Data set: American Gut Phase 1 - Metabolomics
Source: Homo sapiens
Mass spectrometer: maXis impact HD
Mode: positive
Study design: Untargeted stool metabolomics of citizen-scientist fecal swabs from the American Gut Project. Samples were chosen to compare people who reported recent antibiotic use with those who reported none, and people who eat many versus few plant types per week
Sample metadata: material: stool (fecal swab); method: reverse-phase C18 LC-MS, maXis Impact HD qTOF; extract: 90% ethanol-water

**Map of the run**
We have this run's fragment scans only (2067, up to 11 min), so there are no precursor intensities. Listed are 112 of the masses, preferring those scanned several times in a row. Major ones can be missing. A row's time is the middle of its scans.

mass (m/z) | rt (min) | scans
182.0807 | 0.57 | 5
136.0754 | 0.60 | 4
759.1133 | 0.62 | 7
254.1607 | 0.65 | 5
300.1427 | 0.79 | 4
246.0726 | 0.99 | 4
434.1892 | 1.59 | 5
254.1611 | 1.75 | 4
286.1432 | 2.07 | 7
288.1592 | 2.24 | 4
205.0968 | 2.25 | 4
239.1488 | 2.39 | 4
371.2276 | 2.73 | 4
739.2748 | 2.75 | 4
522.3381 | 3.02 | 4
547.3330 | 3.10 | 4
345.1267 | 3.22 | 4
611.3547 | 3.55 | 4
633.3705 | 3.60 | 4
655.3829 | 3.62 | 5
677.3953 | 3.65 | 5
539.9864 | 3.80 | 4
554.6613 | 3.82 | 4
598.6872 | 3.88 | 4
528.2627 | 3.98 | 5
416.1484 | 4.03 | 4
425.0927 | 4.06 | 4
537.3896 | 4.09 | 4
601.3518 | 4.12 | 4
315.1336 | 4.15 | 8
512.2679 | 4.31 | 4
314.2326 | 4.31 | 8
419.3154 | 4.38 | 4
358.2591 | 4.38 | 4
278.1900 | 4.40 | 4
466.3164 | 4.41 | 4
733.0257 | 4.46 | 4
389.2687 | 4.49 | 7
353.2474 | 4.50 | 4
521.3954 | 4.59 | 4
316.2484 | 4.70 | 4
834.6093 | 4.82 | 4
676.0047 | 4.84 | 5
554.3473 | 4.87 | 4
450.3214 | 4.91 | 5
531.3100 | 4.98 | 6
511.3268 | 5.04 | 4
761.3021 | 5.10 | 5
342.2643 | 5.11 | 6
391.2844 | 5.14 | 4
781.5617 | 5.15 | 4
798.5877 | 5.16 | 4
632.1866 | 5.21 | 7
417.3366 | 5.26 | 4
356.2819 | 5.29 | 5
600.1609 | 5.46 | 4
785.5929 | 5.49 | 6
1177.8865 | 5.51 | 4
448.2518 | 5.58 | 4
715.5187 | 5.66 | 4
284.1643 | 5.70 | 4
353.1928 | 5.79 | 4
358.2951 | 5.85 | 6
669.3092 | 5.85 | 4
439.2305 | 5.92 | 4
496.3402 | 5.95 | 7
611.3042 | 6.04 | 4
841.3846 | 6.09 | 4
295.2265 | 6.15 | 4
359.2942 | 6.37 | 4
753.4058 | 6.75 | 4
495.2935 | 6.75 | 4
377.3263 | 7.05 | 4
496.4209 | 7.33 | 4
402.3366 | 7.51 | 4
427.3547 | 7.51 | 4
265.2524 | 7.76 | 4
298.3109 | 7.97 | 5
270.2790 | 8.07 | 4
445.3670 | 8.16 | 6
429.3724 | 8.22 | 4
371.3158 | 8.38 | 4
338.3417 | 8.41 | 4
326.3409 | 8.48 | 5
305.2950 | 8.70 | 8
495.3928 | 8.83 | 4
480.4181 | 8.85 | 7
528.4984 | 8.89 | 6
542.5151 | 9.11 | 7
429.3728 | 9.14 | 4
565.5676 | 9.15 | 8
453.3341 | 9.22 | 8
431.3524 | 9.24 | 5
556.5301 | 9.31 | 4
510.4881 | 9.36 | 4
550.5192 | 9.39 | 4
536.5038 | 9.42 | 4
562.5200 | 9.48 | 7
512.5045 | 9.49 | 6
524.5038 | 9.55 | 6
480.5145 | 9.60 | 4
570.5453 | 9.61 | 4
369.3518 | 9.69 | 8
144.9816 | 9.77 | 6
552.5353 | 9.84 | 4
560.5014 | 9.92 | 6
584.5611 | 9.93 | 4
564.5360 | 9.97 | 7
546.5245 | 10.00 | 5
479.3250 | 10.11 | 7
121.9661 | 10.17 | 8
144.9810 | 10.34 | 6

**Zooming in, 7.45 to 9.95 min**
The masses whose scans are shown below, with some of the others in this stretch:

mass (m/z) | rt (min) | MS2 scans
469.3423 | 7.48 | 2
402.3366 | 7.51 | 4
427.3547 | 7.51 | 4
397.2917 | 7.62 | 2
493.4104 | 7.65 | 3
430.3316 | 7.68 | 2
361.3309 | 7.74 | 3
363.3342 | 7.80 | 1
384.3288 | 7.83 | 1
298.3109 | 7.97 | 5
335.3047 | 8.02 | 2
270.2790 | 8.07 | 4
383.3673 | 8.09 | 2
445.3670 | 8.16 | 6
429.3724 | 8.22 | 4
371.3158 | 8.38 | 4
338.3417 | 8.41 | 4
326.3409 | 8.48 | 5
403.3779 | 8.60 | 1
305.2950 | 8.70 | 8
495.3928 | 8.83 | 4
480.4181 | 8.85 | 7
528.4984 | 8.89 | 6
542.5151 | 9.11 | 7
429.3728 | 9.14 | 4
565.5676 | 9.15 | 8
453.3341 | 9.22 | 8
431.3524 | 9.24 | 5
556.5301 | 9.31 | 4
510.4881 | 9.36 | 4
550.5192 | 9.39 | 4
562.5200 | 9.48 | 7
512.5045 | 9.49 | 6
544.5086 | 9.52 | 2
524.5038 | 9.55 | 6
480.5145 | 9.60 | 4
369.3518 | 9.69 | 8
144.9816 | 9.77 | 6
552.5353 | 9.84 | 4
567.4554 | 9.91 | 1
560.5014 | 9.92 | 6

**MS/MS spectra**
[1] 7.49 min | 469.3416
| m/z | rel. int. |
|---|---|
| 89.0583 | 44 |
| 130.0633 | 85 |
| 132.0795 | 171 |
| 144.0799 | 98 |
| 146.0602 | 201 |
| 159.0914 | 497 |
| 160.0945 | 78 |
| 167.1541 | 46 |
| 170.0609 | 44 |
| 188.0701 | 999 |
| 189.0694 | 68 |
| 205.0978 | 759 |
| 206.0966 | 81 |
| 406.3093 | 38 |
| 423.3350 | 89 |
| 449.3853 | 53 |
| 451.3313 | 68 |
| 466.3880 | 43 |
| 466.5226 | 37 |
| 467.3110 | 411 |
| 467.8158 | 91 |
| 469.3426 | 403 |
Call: Ion C29H45N2O3+, likely [M+H]+ of C29H44N2O3; structure open.
Peak assignments: 132.0795: C9H10N+ | 144.0799: C10H10N+ | 146.0602: C9H8NO+ | 159.0914: C10H11N2+ | 167.1541: C10H19N2+ | 188.0701: C11H10NO2+ | 189.0694: C15H9+ | 206.0966: C15H12N+ | 423.3350: C28H43N2O+ (loss of CH2O2) | 451.3313: C29H43N2O2+ (loss of H2O) | 469.3426: C29H45N2O3+ precursor

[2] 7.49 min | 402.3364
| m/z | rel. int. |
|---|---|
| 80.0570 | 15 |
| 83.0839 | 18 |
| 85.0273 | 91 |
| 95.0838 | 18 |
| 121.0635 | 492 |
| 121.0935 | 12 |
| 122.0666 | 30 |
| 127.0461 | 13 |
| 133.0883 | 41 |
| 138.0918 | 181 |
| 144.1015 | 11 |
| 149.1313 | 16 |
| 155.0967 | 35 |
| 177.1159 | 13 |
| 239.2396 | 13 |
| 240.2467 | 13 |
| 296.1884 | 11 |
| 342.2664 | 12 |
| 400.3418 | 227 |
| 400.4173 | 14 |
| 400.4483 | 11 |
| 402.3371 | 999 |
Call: Ion C26H44NO2+, likely [M+H]+ of C26H43NO2; structure open. This scan alone may not settle the call.
Peak assignments: 85.0273: C4H5O2+ | 121.0635: C8H9O+ | 138.0918: C8H12NO+ | 402.3371: C26H44NO2+ precursor

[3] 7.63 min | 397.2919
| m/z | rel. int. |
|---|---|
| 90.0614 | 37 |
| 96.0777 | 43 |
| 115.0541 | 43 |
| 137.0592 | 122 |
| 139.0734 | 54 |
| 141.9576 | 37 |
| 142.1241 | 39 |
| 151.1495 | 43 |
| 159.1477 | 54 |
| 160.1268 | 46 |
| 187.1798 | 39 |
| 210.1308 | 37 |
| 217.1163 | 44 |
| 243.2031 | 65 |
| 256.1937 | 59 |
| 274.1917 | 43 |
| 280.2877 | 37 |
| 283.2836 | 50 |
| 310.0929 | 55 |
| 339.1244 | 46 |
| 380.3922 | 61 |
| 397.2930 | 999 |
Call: Best ion formula, uncertain: C21H42NaO5+. This ion alone may not settle the call.

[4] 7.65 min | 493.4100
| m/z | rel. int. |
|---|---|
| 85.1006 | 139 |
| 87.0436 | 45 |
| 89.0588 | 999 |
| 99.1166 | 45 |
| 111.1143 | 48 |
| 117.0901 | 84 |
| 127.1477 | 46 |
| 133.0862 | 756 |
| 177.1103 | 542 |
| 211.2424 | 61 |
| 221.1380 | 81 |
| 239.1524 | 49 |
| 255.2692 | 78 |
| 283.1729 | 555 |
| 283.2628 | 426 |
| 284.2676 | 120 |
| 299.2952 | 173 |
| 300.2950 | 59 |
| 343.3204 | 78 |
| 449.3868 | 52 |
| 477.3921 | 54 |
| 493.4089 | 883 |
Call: Ion C27H57O7+, likely [M+H]+ of C27H56O7; structure open.
Ranked candidates for C27H56O7 [M+H]+: CCCCCCCCCCCCCCCOCCOCCOCCOCCOCCOCCO 45% | other 55%
Peak assignments: 85.1006: C6H13+ | 87.0436: C4H7O2+ | 99.1166: C7H15+ | 117.0901: C6H13O2+ | 127.1477: C9H19+ | 343.3204: C21H43O3+ (loss of C6H14O4) | 493.4089: C27H57O7+ precursor

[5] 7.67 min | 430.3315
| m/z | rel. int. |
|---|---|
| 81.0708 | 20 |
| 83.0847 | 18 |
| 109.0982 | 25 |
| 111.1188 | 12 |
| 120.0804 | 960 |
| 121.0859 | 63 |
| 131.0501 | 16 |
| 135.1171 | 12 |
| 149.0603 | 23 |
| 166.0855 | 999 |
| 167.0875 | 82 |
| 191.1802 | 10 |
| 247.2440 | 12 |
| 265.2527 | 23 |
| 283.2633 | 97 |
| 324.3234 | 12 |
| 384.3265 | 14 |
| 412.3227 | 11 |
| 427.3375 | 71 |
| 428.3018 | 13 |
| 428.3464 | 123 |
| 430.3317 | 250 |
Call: FA 18:1 amide of phenylalanine, C27H43NO3, [M+H]+ (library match). Double-bond position and branching are not determined.
Peak assignments: 83.0847: C6H11+ | 120.0804: C8H10N+ | 135.1171: C10H15+ | 166.0855: C9H12NO2+ | 430.3317: C27H44NO3+ precursor

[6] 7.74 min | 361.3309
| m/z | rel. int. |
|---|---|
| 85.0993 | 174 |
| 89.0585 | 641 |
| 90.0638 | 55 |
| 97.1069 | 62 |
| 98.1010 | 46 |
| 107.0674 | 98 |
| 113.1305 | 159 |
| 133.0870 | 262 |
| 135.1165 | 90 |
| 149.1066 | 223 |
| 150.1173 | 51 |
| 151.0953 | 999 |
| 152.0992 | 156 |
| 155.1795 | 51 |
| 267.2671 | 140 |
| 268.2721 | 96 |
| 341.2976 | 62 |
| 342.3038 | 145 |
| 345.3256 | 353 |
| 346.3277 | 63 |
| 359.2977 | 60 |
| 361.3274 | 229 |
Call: Ion C21H45O4+, likely [M+H]+ of C21H44O4; structure open.
Ranked candidates for C21H44O4 [M+H]+: 2-[2-(2-pentadecoxyethoxy)ethoxy]ethanol, CCCCCCCCCCCCCCCOCCOCCOCCO 43% | 2-[2-[2-(2-methyltetradecan-3-yloxy)ethoxy]ethoxy]ethanol, CCCCCCCCCCCC(OCCOCCOCCO)C(C)C 3% | other 54%
Peak assignments: 135.1165: C10H15+ | 151.0953: C6H15O4+ | 155.1795: C11H23+ | 267.2671: C18H35O+ | 361.3274: C21H45O4+ precursor

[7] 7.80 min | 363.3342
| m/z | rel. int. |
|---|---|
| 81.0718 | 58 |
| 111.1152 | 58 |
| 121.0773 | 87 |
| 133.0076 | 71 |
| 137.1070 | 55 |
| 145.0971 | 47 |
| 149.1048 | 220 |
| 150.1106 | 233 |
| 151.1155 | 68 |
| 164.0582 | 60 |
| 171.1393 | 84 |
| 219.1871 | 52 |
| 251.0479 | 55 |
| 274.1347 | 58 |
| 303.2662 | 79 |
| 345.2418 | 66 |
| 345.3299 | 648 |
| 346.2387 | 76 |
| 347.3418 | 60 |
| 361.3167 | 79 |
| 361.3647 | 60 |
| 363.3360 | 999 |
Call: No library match. No confident formula. By mass alone: 145.0971 C6H13N2O2+, 137.1070 C8H13N2+.

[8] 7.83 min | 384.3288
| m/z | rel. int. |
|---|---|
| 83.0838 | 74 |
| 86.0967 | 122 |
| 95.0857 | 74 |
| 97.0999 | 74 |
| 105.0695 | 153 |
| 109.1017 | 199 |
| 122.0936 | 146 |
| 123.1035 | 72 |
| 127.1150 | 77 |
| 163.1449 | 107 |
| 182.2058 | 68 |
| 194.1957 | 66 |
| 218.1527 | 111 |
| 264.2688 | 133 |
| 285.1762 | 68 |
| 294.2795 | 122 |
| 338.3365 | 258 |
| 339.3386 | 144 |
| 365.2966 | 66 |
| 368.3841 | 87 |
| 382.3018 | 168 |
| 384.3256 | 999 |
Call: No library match. No confident formula. By mass alone: 105.0695 C8H9+, 95.0857 C7H11+, 86.0967 C5H12N+. Commonly read as 86.0967 (leucine or isoleucine immonium), though other structures fit.

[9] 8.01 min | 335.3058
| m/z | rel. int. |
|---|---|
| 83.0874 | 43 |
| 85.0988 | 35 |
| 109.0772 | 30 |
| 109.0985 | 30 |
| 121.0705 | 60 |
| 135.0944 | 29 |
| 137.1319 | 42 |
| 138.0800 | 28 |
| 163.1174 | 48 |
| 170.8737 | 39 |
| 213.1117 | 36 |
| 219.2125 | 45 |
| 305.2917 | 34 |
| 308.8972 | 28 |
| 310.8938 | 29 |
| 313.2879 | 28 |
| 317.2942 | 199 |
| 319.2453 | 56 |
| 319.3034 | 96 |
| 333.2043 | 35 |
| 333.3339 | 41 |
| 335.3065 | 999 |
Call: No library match. No confident formula. Precursor loses H2O to 317.2942. By mass alone: 137.1319 C10H17+.

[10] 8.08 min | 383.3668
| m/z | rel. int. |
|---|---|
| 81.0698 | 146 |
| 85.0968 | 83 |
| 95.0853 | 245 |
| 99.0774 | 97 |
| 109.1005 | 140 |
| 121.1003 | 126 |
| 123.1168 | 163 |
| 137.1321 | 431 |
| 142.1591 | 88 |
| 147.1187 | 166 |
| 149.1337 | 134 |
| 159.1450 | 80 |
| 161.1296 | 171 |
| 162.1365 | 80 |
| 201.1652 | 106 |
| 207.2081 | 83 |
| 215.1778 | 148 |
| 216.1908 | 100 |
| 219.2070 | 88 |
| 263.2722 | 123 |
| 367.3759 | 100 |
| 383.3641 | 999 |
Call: Composition C28H47+; not identified further.

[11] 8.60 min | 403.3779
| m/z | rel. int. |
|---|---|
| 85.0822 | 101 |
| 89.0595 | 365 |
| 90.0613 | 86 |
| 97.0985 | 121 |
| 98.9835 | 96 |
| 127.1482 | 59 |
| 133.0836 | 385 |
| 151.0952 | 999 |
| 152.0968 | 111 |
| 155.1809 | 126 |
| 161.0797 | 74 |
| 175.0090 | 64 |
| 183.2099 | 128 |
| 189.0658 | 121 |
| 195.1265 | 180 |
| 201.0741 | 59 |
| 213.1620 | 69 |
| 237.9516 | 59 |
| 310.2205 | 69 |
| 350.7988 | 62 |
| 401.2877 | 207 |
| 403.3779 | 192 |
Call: Ion C24H51O4+, likely [M+H]+ of C24H50O4; structure open. Class: Organooxygen compounds.
Ranked candidates for C24H50O4 [M+H]+: 2-[2-(2-octadecoxyethoxy)ethoxy]ethanol, CCCCCCCCCCCCCCCCCCOCCOCCOCCO 43% | other 57%
Peak assignments: 127.1482: C9H19+ | 151.0952: C6H15O4+ | 183.2099: C13H27+ | 403.3779: C24H51O4+ precursor

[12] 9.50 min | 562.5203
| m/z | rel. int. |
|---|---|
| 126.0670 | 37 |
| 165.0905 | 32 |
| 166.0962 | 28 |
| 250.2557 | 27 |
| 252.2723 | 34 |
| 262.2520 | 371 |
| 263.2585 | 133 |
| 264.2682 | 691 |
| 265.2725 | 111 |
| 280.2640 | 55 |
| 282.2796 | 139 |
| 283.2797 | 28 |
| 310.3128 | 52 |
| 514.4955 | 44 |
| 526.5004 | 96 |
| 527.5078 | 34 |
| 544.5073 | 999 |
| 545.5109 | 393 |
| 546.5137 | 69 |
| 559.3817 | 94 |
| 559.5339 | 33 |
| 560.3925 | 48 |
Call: ceramide; Cer 36:3;O2; C36H67NO3; [M+H]+. Only the total of carbons and double bonds is known.
Peak assignments: 262.2520: C18H32N+ | 264.2682: C18H34N+ | 514.4955: C35H64NO+ (loss of CH4O2) | 544.5073: C36H66NO2+ (loss of H2O)

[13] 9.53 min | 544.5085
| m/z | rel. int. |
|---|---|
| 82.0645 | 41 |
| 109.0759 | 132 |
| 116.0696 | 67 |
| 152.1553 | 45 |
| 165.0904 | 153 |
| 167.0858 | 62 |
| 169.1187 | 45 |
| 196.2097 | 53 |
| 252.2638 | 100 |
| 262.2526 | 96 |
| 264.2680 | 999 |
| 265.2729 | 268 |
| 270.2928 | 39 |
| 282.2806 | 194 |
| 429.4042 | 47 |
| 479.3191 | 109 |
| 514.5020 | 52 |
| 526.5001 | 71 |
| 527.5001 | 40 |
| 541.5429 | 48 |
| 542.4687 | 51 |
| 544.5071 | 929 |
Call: Elutes with scan 12, and together they fit one molecule, C36H67NO3, as [M+H]+ there and [M+H-H2O]+ here. So this ion is probably C36H66NO2+.
Peak assignments: 82.0645: C5H8N+ | 116.0696: C5H10NO2+ | 165.0904: C10H13O2+ | 167.0858: C13H11+ | 262.2526: C18H32N+ | 264.2680: C18H34N+ | 544.5071: C36H66NO2+ precursor

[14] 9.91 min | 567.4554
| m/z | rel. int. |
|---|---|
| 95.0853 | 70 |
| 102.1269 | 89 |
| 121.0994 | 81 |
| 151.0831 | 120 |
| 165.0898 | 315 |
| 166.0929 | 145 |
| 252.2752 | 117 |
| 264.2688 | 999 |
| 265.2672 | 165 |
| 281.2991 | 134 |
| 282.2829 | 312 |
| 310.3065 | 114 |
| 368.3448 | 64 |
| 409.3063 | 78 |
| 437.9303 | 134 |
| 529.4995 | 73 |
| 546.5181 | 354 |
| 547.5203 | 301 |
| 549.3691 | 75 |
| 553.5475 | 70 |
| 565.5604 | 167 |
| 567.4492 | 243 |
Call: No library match. No confident formula. By mass alone: 102.1269 C6H16N+, 95.0853 C7H11+.

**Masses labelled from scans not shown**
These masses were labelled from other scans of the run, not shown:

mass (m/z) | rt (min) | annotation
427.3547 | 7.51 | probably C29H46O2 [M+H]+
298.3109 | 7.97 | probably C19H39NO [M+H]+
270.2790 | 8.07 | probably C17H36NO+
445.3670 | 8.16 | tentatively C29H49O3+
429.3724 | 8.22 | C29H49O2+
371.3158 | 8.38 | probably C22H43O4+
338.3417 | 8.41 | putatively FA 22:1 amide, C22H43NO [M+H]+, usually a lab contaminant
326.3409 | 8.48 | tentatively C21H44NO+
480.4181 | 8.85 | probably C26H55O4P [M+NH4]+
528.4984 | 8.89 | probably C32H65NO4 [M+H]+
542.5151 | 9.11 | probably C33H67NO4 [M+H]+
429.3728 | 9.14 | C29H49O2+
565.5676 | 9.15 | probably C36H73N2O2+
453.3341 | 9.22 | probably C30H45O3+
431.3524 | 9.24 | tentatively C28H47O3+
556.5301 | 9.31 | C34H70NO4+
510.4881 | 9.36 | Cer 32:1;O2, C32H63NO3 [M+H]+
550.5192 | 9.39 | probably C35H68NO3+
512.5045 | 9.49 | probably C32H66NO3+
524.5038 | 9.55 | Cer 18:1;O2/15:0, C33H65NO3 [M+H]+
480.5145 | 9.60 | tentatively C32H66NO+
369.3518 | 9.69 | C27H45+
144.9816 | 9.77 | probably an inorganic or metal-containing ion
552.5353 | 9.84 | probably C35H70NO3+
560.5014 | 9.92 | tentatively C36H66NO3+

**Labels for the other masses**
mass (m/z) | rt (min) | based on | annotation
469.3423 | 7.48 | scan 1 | probably C29H44N2O3 [M+H]+
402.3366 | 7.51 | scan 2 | probably C26H43NO2 [M+H]+
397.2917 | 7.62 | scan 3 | tentatively C21H42NaO5+
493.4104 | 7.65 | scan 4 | probably C27H56O7 [M+H]+, in a PEG-type series, so probably a contaminant
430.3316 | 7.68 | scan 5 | putatively FA 18:1 amide of phenylalanine, C27H43NO3 [M+H]+
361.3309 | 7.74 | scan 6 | probably C21H44O4 [M+H]+, in a PEG-type series, so probably a contaminant
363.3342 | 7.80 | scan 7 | unknown
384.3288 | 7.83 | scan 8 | unknown
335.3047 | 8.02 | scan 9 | unknown
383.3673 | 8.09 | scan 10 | probably C28H47+
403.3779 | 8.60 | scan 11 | probably C24H50O4 [M+H]+
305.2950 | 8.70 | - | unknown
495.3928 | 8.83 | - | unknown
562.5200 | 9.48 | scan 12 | Cer 36:3;O2, C36H67NO3 [M+H]+
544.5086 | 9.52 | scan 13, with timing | probably [M+H-H2O]+ of the molecule that gives 562.5200 (Cer 36:3;O2)
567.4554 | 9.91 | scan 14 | unknown

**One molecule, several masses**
- At 9.48 min, 2 masses probably come from one molecule, Cer 36:3;O2 (C36H67NO3): 562.5200 [M+H]+ and 544.5086 [M+H-H2O]+.